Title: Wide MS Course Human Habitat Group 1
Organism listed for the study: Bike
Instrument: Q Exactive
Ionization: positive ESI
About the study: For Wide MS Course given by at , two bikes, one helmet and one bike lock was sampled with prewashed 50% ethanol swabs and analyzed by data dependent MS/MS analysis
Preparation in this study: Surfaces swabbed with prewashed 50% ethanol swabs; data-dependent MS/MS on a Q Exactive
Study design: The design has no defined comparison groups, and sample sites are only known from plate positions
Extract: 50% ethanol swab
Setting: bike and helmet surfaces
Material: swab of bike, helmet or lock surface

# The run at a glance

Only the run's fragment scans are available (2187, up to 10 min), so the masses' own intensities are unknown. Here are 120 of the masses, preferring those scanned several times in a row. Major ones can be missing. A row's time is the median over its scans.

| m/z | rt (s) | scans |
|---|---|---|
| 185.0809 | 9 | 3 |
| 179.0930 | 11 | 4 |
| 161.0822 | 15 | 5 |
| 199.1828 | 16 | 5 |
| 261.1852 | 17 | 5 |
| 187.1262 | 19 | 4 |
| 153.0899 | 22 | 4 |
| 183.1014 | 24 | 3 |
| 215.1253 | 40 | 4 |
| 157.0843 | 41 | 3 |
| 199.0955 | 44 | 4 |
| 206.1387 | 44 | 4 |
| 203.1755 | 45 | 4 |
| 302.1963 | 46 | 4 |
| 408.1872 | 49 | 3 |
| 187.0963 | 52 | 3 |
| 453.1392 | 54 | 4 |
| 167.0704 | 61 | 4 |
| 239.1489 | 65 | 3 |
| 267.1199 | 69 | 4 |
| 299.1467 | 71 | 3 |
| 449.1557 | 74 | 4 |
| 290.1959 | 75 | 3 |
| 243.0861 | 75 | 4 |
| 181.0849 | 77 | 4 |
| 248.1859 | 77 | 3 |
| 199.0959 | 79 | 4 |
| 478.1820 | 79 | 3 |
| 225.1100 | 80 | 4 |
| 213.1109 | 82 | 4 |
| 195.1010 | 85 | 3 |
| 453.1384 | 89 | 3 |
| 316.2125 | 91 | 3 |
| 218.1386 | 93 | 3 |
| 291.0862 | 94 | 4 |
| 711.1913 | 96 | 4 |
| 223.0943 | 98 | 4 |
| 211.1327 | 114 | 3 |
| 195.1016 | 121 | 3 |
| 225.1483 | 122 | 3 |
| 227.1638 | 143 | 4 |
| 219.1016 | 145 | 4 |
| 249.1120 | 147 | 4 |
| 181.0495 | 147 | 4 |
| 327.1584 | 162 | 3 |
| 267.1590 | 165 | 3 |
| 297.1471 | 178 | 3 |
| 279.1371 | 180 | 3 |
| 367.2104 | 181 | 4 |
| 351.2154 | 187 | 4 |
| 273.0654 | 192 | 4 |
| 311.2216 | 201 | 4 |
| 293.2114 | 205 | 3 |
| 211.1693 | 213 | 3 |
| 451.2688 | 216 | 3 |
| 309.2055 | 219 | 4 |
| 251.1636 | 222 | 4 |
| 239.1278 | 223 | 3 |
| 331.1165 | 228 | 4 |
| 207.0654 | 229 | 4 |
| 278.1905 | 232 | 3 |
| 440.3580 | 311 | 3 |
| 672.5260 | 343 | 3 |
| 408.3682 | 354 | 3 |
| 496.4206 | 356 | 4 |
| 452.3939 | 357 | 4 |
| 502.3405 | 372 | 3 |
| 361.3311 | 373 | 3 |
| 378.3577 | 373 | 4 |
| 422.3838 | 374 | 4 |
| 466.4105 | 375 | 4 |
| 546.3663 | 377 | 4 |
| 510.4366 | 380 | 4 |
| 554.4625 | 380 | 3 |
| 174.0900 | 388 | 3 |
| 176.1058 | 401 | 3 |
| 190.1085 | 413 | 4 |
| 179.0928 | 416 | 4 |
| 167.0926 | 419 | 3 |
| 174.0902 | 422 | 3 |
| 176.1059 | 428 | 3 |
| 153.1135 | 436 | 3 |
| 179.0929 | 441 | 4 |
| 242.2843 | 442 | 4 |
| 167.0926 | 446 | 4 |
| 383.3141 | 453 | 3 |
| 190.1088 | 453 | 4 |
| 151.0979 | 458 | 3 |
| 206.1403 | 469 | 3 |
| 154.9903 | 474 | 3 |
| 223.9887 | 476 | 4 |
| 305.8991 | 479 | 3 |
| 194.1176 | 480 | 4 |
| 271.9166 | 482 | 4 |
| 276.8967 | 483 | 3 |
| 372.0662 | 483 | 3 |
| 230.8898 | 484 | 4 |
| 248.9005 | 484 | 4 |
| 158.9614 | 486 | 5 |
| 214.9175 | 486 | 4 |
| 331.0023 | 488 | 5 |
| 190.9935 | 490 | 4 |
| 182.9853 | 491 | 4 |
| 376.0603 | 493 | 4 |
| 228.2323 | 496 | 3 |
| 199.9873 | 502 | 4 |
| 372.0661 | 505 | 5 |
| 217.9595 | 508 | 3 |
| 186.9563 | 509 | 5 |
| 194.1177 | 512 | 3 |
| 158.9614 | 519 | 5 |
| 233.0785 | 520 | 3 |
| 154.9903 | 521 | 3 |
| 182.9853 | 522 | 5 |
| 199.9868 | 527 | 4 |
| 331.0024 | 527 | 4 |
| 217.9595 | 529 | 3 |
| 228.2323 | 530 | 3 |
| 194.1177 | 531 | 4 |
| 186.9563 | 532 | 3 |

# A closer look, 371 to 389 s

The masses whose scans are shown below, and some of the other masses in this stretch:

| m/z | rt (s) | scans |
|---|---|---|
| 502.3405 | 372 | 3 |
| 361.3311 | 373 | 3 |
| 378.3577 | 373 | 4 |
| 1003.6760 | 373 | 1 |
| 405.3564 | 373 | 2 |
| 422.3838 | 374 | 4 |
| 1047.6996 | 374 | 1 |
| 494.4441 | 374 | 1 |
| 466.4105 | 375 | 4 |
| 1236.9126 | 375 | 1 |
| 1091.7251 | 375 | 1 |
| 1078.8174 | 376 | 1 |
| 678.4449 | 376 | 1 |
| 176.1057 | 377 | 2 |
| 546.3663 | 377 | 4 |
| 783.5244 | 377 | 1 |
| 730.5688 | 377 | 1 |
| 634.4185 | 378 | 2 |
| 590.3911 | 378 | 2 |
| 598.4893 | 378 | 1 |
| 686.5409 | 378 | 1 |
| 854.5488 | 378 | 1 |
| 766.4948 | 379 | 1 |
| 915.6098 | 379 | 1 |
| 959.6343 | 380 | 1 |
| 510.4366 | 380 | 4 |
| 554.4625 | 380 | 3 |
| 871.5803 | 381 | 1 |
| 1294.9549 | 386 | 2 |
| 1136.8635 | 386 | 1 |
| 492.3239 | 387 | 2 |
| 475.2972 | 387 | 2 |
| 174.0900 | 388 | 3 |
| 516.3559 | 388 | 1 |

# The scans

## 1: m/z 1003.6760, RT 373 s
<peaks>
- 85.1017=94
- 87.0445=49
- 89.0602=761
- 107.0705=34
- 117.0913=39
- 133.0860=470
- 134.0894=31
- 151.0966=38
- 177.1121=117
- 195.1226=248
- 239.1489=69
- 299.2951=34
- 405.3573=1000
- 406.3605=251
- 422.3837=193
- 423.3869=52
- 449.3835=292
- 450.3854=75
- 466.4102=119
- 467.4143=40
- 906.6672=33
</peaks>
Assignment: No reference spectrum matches. Formula: undetermined. Low-mass fragments fit 133.0860 C6H13O3+, 89.0602 C4H9O2+, 85.1017 C6H13+. Commonly read as 133.0860 (polyethylene glycol unit), 89.0602 (polyethylene glycol unit), though other structures fit.

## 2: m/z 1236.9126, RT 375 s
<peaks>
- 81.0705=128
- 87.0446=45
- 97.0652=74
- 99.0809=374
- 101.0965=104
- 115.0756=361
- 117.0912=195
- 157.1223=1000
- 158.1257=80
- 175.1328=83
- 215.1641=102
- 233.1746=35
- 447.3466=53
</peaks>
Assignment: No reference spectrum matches. Formula: undetermined. Low-mass fragments fit 157.1223 C9H17O2+, 117.0912 C6H13O2+, 115.0756 C6H11O2+, 101.0965 C6H13O+, 99.0809 C6H11O+, 97.0652 C6H9O+, 81.0705 C6H9+.

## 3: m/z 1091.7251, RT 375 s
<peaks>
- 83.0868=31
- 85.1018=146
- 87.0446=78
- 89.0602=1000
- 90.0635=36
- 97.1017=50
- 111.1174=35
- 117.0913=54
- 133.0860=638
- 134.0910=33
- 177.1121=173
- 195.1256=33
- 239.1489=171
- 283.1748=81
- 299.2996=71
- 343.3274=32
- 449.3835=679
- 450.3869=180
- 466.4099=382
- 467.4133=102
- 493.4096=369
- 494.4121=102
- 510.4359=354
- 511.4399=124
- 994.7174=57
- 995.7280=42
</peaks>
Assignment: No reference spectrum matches. Formula: undetermined. Low-mass fragments fit 133.0860 C6H13O3+, 117.0913 C6H13O2+, 97.1017 C7H13+, 89.0602 C4H9O2+, 87.0446 C4H7O2+, 85.1018 C6H13+. Commonly read as 133.0860 (polyethylene glycol unit), 89.0602 (polyethylene glycol unit), though other structures fit.

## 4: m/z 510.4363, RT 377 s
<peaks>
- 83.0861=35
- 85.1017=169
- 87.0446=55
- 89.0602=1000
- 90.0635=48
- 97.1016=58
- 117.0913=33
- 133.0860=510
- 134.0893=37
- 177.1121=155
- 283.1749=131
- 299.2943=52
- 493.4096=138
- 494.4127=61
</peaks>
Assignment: [M+NH4]+ of C27H56O7; a weak lead is CCCCCCCCCCCCCCCOCCOCCOCCOCCOCCOCCO or something close to it. Estimated probability 0.51. Likely class: Organooxygen compounds.
Fragment ions:
85.1017 C6H13+
87.0446 C4H7O2+
97.1016 C7H13+
283.1749 C12H27O7+
493.4096 C27H57O7+ (NH3 lost)

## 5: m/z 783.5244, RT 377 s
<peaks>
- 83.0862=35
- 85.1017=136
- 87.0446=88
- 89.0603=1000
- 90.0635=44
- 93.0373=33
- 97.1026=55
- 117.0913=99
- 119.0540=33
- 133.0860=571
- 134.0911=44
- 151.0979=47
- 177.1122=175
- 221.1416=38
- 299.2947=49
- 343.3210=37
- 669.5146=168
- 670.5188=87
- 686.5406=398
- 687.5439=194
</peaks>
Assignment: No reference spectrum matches. Formula: undetermined. Low-mass fragments fit 133.0860 C6H13O3+, 117.0913 C6H13O2+, 89.0603 C4H9O2+, 87.0446 C4H7O2+, 85.1017 C6H13+. Commonly read as 133.0860 (polyethylene glycol unit), 89.0603 (polyethylene glycol unit), though other structures fit.

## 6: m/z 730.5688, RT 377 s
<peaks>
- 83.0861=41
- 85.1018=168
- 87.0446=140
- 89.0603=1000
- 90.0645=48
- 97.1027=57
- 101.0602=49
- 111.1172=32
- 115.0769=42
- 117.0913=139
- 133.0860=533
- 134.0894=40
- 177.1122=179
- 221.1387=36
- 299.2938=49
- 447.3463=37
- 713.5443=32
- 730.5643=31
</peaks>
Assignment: [M+NH4]+ of C37H76O12; a weak lead is CCCCCCCCCCCCCCCOCCOCCOCCOCCOCCOCCOCCOCCOCCOCCOCCO or something close to it. Estimated probability 0.52. Likely class: Organooxygen compounds.
Fragment ions:
83.0861 C6H11+
85.1018 C6H13+
87.0446 C4H7O2+
89.0603 C4H9O2+
101.0602 C5H9O2+
117.0913 C6H13O2+
133.0860 C6H13O3+
177.1122 C8H17O4+
299.2938 C19H39O2+
730.5643 C37H80NO12+ precursor
Structure candidates for C37H76O12 [M+NH4]+, most likely first:
0.41 CCCCCCCCCCCCCCCOCCOCCOCCOCCOCCOCCOCCOCCOCCOCCOCCO
0.59 other

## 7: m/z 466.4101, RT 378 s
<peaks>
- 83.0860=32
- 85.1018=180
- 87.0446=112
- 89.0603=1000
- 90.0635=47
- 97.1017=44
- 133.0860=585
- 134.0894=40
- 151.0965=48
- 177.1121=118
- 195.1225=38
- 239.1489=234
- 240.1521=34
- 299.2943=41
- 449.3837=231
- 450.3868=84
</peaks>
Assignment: [M+NH4]+ of C25H52O6; a weak lead is CCCCCCCCCCCCCCCOCCOCCOCCOCCOCCO or something close to it. Estimated probability 0.54. Likely class: Organooxygen compounds.
Fragment ions:
85.1018 C6H13+
87.0446 C4H7O2+
97.1017 C7H13+
151.0965 C6H15O4+
239.1489 C10H23O6+
449.3837 C25H53O6+ (NH3 lost)

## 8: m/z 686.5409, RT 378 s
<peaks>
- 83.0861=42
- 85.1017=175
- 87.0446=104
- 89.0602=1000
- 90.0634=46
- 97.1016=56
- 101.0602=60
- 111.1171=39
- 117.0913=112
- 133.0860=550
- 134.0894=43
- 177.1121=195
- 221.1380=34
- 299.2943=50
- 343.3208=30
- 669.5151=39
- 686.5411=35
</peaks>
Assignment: [M+NH4]+ of C35H72O11; a weak lead is CCCCCCCCCCCCCCCOCCOCCOCCOCCOCCOCCOCCOCCOCCOCCO or something close to it. Estimated probability 0.52. Likely class: Organooxygen compounds.
Fragment ions:
83.0861 C6H11+
85.1017 C6H13+
87.0446 C4H7O2+
89.0602 C4H9O2+
97.1016 C7H13+
101.0602 C5H9O2+
117.0913 C6H13O2+
133.0860 C6H13O3+
177.1121 C8H17O4+
299.2943 C19H39O2+
686.5411 C35H76NO11+ precursor
Structure candidates for C35H72O11 [M+NH4]+, most likely first:
0.22 CCCCCCCCCCCCCCCOCCOCCOCCOCCOCCOCCOCCOCCOCCOCCO
0.78 other

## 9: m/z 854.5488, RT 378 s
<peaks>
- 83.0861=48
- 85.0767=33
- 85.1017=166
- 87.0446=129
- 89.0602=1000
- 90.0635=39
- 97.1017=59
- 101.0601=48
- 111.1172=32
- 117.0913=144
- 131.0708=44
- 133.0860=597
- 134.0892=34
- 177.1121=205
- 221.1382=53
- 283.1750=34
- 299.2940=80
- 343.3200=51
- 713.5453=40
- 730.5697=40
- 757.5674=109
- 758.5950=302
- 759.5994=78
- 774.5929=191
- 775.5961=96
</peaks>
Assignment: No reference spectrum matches. Formula: undetermined. Precursor loses SO3 to 774.5929. Low-mass fragments fit 133.0860 C6H13O3+, 117.0913 C6H13O2+, 97.1017 C7H13+, 89.0602 C4H9O2+, 87.0446 C4H7O2+, 85.1017 C6H13+. Commonly read as 133.0860 (polyethylene glycol unit), 89.0602 (polyethylene glycol unit), though other structures fit.

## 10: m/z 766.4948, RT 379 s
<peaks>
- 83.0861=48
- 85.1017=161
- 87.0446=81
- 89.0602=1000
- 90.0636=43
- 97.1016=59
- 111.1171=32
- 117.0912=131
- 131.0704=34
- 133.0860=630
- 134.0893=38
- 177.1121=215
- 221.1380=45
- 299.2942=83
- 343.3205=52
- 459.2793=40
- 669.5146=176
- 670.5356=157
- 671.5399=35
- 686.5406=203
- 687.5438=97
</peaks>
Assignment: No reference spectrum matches. Formula: undetermined. Precursor loses SO3 to 686.5406. Low-mass fragments fit 133.0860 C6H13O3+, 117.0912 C6H13O2+, 97.1016 C7H13+, 89.0602 C4H9O2+, 87.0446 C4H7O2+, 85.1017 C6H13+. Commonly read as 133.0860 (polyethylene glycol unit), 89.0602 (polyethylene glycol unit), though other structures fit.

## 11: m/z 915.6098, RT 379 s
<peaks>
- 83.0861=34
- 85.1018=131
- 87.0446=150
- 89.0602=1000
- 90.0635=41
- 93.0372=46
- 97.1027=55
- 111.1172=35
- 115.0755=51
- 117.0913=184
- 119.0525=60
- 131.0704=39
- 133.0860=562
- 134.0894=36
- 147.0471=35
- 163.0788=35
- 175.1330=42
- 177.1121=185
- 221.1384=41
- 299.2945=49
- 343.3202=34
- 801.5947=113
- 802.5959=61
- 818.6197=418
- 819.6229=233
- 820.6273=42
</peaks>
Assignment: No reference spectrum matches. Formula: undetermined. Low-mass fragments fit 133.0860 C6H13O3+, 117.0913 C6H13O2+, 115.0755 C6H11O2+, 89.0602 C4H9O2+, 87.0446 C4H7O2+, 85.1018 C6H13+. Commonly read as 133.0860 (polyethylene glycol unit), 89.0602 (polyethylene glycol unit), though other structures fit.

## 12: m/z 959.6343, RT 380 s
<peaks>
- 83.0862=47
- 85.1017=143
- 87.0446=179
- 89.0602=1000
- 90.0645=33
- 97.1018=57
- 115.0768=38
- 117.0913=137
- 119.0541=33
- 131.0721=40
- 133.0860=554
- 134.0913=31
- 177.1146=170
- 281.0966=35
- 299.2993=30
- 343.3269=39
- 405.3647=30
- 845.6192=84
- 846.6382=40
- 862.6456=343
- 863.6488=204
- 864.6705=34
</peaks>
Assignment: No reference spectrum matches. Formula: undetermined. Low-mass fragments fit 133.0860 C6H13O3+, 117.0913 C6H13O2+, 97.1018 C7H13+, 89.0602 C4H9O2+, 87.0446 C4H7O2+, 85.1017 C6H13+. Commonly read as 133.0860 (polyethylene glycol unit), 89.0602 (polyethylene glycol unit), though other structures fit.

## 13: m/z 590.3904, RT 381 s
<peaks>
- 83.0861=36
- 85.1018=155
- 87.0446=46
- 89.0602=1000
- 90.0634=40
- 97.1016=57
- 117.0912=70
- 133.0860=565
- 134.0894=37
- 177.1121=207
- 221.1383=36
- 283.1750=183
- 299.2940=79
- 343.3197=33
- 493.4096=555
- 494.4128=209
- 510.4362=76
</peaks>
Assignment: Best ion formula, uncertain: C27H60NO10S+. Estimated probability 0.63.
Fragment ions:
85.1018 C6H13+
87.0446 C4H7O2+
89.0602 C4H9O2+
97.1016 C7H13+
117.0912 C6H13O2+
133.0860 C6H13O3+
177.1121 C8H17O4+
283.1750 C12H27O7+
299.2940 C19H39O2+
493.4096 C27H57O7+ (H3NO3S lost)
Structure candidates for C27H56O10S [M+NH4]+, most likely first:
0.49 CCCCCCCCCCCCCCCOCCOCCOCCOCCOCCOCCOS(=O)(=O)O
0.51 other

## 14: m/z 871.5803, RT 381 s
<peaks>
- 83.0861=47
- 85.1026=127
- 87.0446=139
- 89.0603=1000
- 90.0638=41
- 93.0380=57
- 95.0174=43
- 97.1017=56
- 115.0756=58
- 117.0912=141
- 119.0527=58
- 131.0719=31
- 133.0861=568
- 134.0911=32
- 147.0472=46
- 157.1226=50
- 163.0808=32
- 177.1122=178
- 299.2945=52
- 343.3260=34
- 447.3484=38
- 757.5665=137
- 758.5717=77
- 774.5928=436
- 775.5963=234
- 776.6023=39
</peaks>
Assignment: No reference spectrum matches. Formula: undetermined. Low-mass fragments fit 133.0861 C6H13O3+, 117.0912 C6H13O2+, 115.0756 C6H11O2+, 97.1017 C7H13+, 89.0603 C4H9O2+, 87.0446 C4H7O2+. Commonly read as 133.0861 (polyethylene glycol unit), 89.0603 (polyethylene glycol unit), though other structures fit.

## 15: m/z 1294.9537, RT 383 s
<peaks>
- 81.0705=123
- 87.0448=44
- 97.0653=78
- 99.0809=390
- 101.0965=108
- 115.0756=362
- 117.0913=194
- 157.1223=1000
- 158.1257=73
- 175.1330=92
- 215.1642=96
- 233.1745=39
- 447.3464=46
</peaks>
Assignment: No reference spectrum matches. Formula: undetermined. Low-mass fragments fit 157.1223 C9H17O2+, 117.0913 C6H13O2+, 115.0756 C6H11O2+, 101.0965 C6H13O+, 99.0809 C6H11O+, 97.0653 C6H9O+, 81.0705 C6H9+.

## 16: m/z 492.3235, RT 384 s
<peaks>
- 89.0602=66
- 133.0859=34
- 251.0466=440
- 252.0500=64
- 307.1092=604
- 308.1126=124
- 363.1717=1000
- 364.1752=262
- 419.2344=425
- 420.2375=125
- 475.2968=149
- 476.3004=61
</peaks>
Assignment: [M+NH4]+ of C28H43O4P; best candidate, uncertain: bis(2,4-ditert-butylphenyl) hydrogen phosphate, CC(C)(C)c1ccc(OP(=O)(O)Oc2ccc(C(C)(C)C)cc2C(C)(C)C)c(C(C)(C)C)c1. Estimated probability 0.63.
Fragment ions:
251.0466 C12H12O4P+
307.1092 C16H20O4P+ (C12H27N lost)
363.1717 C20H28O4P+ (C8H19N lost)
419.2344 C24H36O4P+ (C4H11N lost)
475.2968 C28H44O4P+ (NH3 lost)
Structure candidates for C28H43O4P [M+NH4]+, most likely first:
0.63 bis(2,4-ditert-butylphenyl) hydrogen phosphate, CC(C)(C)c1ccc(OP(=O)(O)Oc2ccc(C(C)(C)C)cc2C(C)(C)C)c(C(C)(C)C)c1
0.04 bis(2,6-ditert-butylphenyl) hydrogen phosphate, CC(C)(C)c1cccc(C(C)(C)C)c1OP(=O)(O)Oc1c(C(C)(C)C)cccc1C(C)(C)C
0.03 bis(3,5-ditert-butylphenyl) hydrogen phosphate, CC(C)(C)c1cc(OP(=O)(O)Oc2cc(C(C)(C)C)cc(C(C)(C)C)c2)cc(C(C)(C)C)c1
0.30 other

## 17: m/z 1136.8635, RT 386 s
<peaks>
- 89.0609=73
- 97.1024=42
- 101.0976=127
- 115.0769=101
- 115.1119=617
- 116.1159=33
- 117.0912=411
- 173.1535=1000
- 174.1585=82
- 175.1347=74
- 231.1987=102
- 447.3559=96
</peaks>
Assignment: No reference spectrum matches. Formula: undetermined. Low-mass fragments fit 173.1535 C10H21O2+, 117.0912 C6H13O2+, 115.1119 C7H15O+.

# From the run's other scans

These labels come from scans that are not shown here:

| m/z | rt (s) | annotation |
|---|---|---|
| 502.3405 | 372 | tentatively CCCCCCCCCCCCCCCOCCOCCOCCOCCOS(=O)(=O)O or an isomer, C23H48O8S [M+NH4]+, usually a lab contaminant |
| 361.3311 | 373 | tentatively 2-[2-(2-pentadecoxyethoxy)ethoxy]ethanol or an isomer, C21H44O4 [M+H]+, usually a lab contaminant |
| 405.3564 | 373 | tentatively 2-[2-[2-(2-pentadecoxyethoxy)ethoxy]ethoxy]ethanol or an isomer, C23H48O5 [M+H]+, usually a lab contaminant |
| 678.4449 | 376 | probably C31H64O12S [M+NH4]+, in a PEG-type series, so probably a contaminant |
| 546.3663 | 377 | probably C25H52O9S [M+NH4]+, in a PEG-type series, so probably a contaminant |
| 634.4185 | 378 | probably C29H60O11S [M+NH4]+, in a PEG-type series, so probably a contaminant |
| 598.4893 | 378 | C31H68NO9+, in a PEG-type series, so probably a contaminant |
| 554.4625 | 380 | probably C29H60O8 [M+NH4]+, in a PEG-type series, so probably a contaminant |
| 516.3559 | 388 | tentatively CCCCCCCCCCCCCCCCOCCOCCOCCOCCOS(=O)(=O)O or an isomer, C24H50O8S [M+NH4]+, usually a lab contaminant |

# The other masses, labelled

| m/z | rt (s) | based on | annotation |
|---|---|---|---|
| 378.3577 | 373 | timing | probably [M+NH4]+ of the molecule that gives 361.3311 (tentatively 2-[2-(2-pentadecoxyethoxy)ethoxy]ethanol or an isomer), usually a lab contaminant |
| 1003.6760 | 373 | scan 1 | unlabelled |
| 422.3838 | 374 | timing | probably [M+NH4]+ of the molecule that gives 405.3564 (C23H48O5), usually a lab contaminant |
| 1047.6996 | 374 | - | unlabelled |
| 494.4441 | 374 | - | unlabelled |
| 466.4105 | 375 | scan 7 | tentatively CCCCCCCCCCCCCCCOCCOCCOCCOCCOCCO or an isomer, C25H52O6 [M+NH4]+, usually a lab contaminant |
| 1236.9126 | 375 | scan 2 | unlabelled |
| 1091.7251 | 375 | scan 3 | unlabelled |
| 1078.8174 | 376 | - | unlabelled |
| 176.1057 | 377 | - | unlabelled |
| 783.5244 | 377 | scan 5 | unlabelled |
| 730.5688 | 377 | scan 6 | tentatively CCCCCCCCCCCCCCCOCCOCCOCCOCCOCCOCCOCCOCCOCCOCCOCCO or an isomer, C37H76O12 [M+NH4]+, usually a lab contaminant |
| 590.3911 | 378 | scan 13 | tentatively C27H60NO10S+, in a PEG-type series, so probably a contaminant |
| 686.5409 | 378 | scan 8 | tentatively CCCCCCCCCCCCCCCOCCOCCOCCOCCOCCOCCOCCOCCOCCOCCO or an isomer, C35H72O11 [M+NH4]+, usually a lab contaminant |
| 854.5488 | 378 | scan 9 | unlabelled |
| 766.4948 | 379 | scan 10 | unlabelled |
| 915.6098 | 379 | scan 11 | unlabelled |
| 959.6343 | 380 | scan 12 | unlabelled |
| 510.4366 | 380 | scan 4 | tentatively CCCCCCCCCCCCCCCOCCOCCOCCOCCOCCOCCO or an isomer, C27H56O7 [M+NH4]+, usually a lab contaminant |
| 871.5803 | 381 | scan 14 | unlabelled |
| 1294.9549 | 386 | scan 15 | unlabelled |
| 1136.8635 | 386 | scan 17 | unlabelled |
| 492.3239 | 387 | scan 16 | tentatively bis(2,4-ditert-butylphenyl) hydrogen phosphate, C28H43O4P [M+NH4]+, usually a lab contaminant |
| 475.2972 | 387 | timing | probably [M+H]+ of the molecule that gives 492.3239 (C28H43O4P), usually a lab contaminant |
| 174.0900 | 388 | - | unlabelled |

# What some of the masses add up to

- At 373 s, 2 masses probably come from one molecule, tentatively 2-[2-(2-pentadecoxyethoxy)ethoxy]ethanol or an isomer (C21H44O4), usually a lab contaminant: 361.3311 [M+H]+ and 378.3577 [M+NH4]+.
- At 373 s, 2 masses probably come from one molecule, tentatively 2-[2-[2-(2-pentadecoxyethoxy)ethoxy]ethoxy]ethanol or an isomer (C23H48O5), usually a lab contaminant: 405.3564 [M+H]+ and 422.3838 [M+NH4]+.
- At 387 s, 2 masses probably come from one molecule, tentatively bis(2,4-ditert-butylphenyl) hydrogen phosphate (C28H43O4P), usually a lab contaminant: 492.3239 [M+NH4]+ and 475.2972 [M+H]+.